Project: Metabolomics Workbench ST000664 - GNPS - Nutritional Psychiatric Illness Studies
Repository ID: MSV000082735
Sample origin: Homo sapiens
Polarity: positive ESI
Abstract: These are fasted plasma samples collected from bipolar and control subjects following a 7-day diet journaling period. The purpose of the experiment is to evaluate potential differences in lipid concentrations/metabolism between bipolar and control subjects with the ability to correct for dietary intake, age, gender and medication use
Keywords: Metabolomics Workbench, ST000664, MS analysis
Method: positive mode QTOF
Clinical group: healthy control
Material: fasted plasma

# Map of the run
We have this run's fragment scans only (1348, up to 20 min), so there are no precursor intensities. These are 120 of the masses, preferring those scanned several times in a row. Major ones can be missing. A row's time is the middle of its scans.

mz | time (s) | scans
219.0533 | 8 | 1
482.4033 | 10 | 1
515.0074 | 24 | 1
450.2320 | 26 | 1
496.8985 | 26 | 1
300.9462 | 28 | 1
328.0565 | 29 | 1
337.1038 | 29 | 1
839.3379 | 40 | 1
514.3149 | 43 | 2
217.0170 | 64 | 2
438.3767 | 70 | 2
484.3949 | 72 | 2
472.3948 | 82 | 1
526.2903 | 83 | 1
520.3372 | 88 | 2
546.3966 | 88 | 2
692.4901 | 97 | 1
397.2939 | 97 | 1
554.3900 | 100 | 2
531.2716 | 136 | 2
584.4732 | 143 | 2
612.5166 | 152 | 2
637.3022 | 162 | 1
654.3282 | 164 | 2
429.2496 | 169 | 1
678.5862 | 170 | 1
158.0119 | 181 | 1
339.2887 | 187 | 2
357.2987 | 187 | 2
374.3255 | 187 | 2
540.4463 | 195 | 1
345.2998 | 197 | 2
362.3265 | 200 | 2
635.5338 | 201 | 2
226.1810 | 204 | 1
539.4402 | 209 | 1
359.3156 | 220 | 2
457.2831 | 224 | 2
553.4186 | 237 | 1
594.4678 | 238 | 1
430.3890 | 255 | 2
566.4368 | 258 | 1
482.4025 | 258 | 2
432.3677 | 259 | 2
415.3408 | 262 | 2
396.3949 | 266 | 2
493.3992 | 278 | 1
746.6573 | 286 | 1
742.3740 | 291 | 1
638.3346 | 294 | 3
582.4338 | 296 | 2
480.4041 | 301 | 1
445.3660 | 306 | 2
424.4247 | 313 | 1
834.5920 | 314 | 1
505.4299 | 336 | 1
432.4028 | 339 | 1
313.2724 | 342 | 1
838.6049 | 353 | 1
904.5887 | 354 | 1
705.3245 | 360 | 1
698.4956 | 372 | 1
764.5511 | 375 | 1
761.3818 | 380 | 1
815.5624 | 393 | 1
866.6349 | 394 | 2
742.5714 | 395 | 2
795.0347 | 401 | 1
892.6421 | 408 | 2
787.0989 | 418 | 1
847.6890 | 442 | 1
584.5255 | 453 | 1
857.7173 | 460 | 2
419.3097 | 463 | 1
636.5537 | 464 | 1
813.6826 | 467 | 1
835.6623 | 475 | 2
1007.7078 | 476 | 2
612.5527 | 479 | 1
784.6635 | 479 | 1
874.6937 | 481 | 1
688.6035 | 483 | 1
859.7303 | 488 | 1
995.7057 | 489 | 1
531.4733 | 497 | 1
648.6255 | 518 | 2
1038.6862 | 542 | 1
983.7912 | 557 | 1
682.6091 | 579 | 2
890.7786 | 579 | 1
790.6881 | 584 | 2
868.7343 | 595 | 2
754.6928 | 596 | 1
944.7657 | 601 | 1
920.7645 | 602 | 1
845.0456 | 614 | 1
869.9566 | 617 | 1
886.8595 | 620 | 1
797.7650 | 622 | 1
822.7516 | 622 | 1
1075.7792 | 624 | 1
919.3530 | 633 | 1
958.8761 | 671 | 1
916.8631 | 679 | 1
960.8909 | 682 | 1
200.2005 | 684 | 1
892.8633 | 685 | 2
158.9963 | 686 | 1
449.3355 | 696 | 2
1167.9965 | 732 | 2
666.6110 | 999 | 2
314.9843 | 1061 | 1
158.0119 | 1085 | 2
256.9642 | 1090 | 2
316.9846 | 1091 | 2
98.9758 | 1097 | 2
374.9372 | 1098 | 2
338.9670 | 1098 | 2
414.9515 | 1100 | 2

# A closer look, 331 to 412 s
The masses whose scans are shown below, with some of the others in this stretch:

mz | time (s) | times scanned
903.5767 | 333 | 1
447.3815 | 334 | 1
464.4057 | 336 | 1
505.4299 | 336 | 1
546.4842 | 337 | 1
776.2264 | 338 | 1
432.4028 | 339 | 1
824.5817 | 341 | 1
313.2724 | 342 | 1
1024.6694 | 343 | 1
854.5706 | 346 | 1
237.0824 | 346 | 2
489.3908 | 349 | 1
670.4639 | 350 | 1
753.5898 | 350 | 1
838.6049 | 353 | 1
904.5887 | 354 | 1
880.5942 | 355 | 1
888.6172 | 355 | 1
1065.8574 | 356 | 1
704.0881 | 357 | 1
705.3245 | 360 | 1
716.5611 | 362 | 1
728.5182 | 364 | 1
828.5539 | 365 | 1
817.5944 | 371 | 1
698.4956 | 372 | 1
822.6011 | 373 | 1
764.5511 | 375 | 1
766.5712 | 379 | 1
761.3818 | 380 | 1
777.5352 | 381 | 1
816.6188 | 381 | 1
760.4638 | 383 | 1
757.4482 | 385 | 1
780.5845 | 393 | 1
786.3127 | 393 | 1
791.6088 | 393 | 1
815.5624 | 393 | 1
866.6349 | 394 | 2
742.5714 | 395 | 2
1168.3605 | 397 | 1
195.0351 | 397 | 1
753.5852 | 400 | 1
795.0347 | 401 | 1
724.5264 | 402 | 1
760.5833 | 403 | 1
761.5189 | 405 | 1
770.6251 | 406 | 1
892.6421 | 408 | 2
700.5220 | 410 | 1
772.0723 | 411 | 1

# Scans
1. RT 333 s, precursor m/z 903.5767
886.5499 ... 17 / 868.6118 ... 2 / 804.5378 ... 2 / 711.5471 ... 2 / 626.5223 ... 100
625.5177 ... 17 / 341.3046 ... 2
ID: Tentatively the lipid PI 38:5 (C47H81O13P, [M+NH4]+). The selected precursor is its M+1 isotope peak. (p = 0.59)

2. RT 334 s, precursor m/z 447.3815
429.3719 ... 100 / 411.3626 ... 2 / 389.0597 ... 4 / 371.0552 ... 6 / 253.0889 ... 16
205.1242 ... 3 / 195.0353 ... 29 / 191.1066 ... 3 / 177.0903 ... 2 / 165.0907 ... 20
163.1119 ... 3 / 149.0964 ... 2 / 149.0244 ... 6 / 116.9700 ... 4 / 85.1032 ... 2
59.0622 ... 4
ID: [M+H]+ of C29H50O3; a weak lead is Tocopherylquinone, CC1=C(C)C(=O)C(CCC(C)(O)CCCC(C)CCCC(C)CCCC(C)C)=C(C)C1=O or something close to it. (p = 0.51). Class: Prenol lipids.
Peaks:
m/z 165.0907 C10H13O2+
m/z 429.3719 C29H49O2+ (loss of H2O)
Structure candidates for C29H50O3 [M+H]+, most likely first:
Tocopherylquinone, CC1=C(C)C(=O)C(CCC(C)(O)CCCC(C)CCCC(C)CCCC(C)C)=C(C)C1=O: 34%
Cc1c(C)c2c(c(C)c1O)CCC(C)(CCCC(C)CCCC(C)CCCC(C)(C)O)O2: 21%
Cc1c(O)c(C)c2c(c1CO)OC(C)(CCCC(C)CCCC(C)CCCC(C)C)CC2: 9%
Cc1c(C)c2c(c(C)c1O)CCC(C)(CCCC(C)CC(O)CC(C)CCCC(C)C)O2: 8%
13-hydroxy-alpha-tocopherol, Cc1c(C)c2c(c(C)c1O)CCC(C)(CCCC(C)CCCC(C)CCCC(C)CO)O2: 4%
something else: 24%

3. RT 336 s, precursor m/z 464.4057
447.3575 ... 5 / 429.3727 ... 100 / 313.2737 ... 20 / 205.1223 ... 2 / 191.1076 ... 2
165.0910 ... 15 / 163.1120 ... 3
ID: Elutes with scan 2, and the two masses fit one molecule, C29H50O3, as [M+H]+ there and [M+NH4]+ here. So this ion is probably C29H54NO3+.
Peaks:
m/z 165.0910 C10H13O2+
m/z 313.2737 C19H37O3+
m/z 429.3727 C29H49O2+ (loss of H2O + NH3)

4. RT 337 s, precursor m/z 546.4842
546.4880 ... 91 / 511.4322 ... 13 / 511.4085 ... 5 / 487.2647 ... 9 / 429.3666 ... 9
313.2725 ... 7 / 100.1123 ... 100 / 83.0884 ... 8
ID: Ranked ion formulas (unconfirmed): C35H64NO3+ 0.42. Small ions: 100.1123 C6H14N+.

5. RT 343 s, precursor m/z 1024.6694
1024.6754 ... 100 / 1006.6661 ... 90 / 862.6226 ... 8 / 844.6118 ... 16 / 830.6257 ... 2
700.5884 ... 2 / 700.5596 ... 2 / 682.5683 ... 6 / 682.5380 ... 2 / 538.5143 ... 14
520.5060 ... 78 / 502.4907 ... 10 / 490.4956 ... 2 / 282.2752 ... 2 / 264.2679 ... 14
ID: Ion C52H98NO18+, likely [M+H]+ of C52H97NO18; structure open. (p = 0.99). Class: Sphingolipids.
Peaks:
m/z 264.2679 C18H34N+
m/z 844.6118 C46H86NO12+
m/z 862.6226 C46H88NO13+
m/z 1006.6661 C52H96NO17+ (loss of H2O)
m/z 1024.6754 precursor
Structure candidates for C52H97NO18 [M+H]+, most likely first:
CCCCCCCCCCCCCC=CC(O)C(COC1OC(CO)C(OC2OC(CO)C(OC3OC(CO)C(O)C(O)C3O)C(O)C2O)C(O)C1O)NC(=O)CCCCCCCCCCCCCCC: 27%
iGb3Cer d18:1/16:0, CCCCCCCCCCCCCC=CC(O)C(COC1OC(CO)C(OC2OC(CO)C(O)C(OC3OC(CO)C(O)C(O)C3O)C2O)C(O)C1O)NC(=O)CCCCCCCCCCCCCCC: 7%
CCCCCCCCCCCCCC=CC(O)C(COC1OC(COC2OC(COC3OC(CO)C(O)C(O)C3O)C(O)C(O)C2O)C(O)C(O)C1O)NC(=O)CCCCCCCCCCCCCCC: 4%
something else: 62%

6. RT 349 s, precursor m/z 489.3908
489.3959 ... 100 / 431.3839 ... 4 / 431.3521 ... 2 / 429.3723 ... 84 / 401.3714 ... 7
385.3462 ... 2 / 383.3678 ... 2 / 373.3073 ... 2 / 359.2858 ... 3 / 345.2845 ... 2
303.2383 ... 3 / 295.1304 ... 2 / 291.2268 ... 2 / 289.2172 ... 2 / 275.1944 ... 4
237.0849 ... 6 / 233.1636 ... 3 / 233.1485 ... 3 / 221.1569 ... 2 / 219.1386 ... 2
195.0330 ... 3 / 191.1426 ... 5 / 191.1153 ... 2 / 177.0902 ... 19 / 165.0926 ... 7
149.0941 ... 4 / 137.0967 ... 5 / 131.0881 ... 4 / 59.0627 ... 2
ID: Tentative composition C31H53O4+. A better scan would help confirm this. (p = 0.76).
Peaks:
m/z 137.0967 C9H13O+
m/z 177.0902 C11H13O2+
m/z 191.1426 C13H19O+
m/z 429.3723 C29H49O2+ (loss of C2H4O2)
m/z 489.3959 precursor

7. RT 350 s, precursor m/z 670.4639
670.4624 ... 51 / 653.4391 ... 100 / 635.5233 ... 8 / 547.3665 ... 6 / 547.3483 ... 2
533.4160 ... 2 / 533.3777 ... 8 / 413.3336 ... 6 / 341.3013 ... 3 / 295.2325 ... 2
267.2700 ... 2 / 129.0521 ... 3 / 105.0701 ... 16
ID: Losses from the precursor: NH3 to 653.4391. Small ions: 105.0701 C8H9+.

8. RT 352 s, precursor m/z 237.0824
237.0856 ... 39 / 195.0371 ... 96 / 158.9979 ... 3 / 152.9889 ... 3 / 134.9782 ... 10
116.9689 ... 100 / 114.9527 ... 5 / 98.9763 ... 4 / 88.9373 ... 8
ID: Likely inorganic or metal-containing ion. (p = 0.93)

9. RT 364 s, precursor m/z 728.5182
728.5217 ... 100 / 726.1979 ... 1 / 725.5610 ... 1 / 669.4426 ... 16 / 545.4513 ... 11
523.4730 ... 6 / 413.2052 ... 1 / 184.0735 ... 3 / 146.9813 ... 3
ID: Ion C38H76NNaO8P+, likely [M+Na]+ of C38H76NO8P; structure open. (p = 0.74). Class: Glycerophospholipids.
Peaks:
m/z 146.9813 C2H5NaO4P+
m/z 669.4426 C35H67NaO8P+ (loss of C3H9N)
m/z 728.5217 precursor

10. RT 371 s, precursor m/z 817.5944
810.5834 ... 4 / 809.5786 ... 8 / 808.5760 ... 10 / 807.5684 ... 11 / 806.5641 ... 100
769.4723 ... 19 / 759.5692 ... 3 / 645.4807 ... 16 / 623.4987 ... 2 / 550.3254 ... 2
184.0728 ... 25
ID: Tentative composition C48H83NO7P+. The selected precursor is its M+1 isotope peak.

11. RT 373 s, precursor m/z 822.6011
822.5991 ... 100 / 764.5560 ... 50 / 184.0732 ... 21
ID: Tentative composition C47H85NO8P+.
Peaks:
m/z 184.0732 C5H15NO4P+
m/z 764.5560 C44H79NO7P+ (loss of C3H6O)
m/z 822.5991 precursor

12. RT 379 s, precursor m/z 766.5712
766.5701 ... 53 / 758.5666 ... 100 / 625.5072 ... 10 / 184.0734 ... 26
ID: Ion formula C44H81NO7P+; adduct and structure open. Some main peaks are unassigned, so the spectrum may be mixed.

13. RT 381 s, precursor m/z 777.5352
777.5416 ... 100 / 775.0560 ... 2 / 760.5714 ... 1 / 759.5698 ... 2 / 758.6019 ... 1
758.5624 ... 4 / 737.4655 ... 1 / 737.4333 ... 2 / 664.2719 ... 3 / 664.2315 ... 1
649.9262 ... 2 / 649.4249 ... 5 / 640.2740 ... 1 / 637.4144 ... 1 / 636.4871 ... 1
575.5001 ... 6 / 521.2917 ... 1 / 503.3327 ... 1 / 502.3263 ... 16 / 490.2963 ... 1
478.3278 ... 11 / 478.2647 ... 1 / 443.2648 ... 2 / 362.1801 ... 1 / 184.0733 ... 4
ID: Tentatively the lipid PS 34:2 (C40H74NO10P, [M+NH4]+). A better scan would help confirm this. (p = 0.63).
Peaks:
m/z 184.0733 C5H15NO4P+
m/z 478.3278 C24H49NO6P+
m/z 490.2963 C24H45NO7P+
m/z 649.4249 C37H62O7P+
m/z 777.5416 precursor

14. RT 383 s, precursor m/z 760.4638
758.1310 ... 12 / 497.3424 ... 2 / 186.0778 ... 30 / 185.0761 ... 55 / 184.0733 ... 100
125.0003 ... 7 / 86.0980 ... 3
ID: Probably PE O-36:6, C41H72NO7P, as [M+K]+. This ion alone may not settle the call. (p = 0.79)

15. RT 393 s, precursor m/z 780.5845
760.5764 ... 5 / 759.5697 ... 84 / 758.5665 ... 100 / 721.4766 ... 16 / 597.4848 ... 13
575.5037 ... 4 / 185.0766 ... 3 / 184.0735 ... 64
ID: Tentative composition C43H84NNaO7P+. This spectrum alone may not be enough to confirm it.

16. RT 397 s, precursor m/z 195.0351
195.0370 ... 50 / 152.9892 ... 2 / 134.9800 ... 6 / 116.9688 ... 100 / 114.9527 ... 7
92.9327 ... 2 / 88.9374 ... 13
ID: Likely inorganic or metal-containing ion. (p = 0.80)

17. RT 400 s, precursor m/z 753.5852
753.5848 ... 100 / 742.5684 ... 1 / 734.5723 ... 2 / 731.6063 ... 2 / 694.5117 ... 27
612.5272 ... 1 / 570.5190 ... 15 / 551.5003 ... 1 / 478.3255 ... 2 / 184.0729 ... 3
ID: Probably SM 36:1;O2, C41H83N2O6P, as [M+Na]+. (p = 0.88).
Peaks:
m/z 478.3255 C22H50NNaO6P+
m/z 694.5117 C38H74NNaO6P+ (loss of C3H9N)
m/z 753.5848 precursor

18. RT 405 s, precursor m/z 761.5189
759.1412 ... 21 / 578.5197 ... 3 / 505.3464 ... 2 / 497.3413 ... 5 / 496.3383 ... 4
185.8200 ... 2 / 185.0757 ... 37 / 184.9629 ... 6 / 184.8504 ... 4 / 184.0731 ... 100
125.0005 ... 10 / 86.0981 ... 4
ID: Probably SM 38:8;O3, C43H73N2O7P, as [M+H]+. (p = 0.73).
Peaks:
m/z 125.0005 C2H6O4P+
m/z 184.0731 C5H15NO4P+

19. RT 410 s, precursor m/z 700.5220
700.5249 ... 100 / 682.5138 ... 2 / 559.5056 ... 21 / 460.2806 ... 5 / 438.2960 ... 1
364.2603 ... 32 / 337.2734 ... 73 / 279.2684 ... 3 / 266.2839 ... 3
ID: Tentatively the lipid PE O-34:3 (C39H74NO7P, [M+H]+). (p = 0.58).
Peaks:
m/z 279.2684 C19H35O+
m/z 337.2734 C21H37O3+
m/z 364.2603 C18H39NO4P+
m/z 460.2806 C23H43NO6P+
m/z 559.5056 C37H67O3+
m/z 700.5249 precursor

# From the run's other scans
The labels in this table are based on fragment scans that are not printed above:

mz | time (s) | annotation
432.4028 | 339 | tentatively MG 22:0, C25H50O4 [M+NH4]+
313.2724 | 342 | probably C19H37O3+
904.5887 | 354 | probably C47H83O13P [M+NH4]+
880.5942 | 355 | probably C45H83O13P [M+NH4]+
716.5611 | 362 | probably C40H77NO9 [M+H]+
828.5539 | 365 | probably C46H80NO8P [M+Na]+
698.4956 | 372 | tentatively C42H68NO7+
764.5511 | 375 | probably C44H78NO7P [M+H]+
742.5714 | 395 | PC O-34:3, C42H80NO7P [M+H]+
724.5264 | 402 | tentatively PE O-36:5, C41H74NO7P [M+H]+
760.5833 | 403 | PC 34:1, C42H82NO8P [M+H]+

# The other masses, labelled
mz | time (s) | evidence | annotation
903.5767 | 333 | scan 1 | perhaps an isotope peak of C47H85NO13P+
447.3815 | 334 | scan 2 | tentatively Tocopherylquinone or an isomer, C29H50O3 [M+H]+
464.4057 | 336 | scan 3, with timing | probably [M+NH4]+ of the molecule that gives 447.3815 (tentatively Tocopherylquinone or an isomer)
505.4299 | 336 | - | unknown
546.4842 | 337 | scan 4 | unknown
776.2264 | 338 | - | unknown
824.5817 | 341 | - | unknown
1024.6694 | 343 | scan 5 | probably C52H97NO18 [M+H]+
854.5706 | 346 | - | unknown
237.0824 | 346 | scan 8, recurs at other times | probably an inorganic or metal-containing ion (perhaps background, or a peak's tail)
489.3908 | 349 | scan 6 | tentatively C31H53O4+
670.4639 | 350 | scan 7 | unknown
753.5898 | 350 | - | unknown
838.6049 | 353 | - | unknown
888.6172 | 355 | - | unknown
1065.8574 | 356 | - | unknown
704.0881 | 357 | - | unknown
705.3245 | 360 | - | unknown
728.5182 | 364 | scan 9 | probably C38H76NO8P [M+Na]+
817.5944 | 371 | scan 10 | perhaps an isotope peak of C48H83NO7P+
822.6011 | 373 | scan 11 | tentatively C47H85NO8P+
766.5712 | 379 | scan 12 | probably C44H81NO7P+ (the spectrum may be mixed)
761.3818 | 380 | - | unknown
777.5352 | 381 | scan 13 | tentatively PS 34:2, C40H74NO10P [M+NH4]+
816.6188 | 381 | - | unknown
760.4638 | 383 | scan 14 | likely PE O-36:6, C41H72NO7P [M+K]+
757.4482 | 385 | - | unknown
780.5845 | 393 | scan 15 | tentatively C43H84NNaO7P+
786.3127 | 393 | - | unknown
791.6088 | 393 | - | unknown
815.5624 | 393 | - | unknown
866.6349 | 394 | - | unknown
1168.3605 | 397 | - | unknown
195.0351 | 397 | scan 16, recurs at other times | probably an inorganic or metal-containing ion (perhaps background, or a peak's tail)
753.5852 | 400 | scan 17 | likely SM 36:1;O2, C41H83N2O6P [M+Na]+
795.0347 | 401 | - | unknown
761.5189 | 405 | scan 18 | likely SM 38:8;O3, C43H73N2O7P [M+H]+
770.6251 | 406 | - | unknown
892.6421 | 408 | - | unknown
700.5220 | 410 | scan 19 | tentatively PE O-34:3, C39H74NO7P [M+H]+
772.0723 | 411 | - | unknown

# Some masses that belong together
- At 334 s, 2 masses probably come from one molecule, tentatively Tocopherylquinone or an isomer (C29H50O3): 447.3815 [M+H]+ and 464.4057 [M+NH4]+.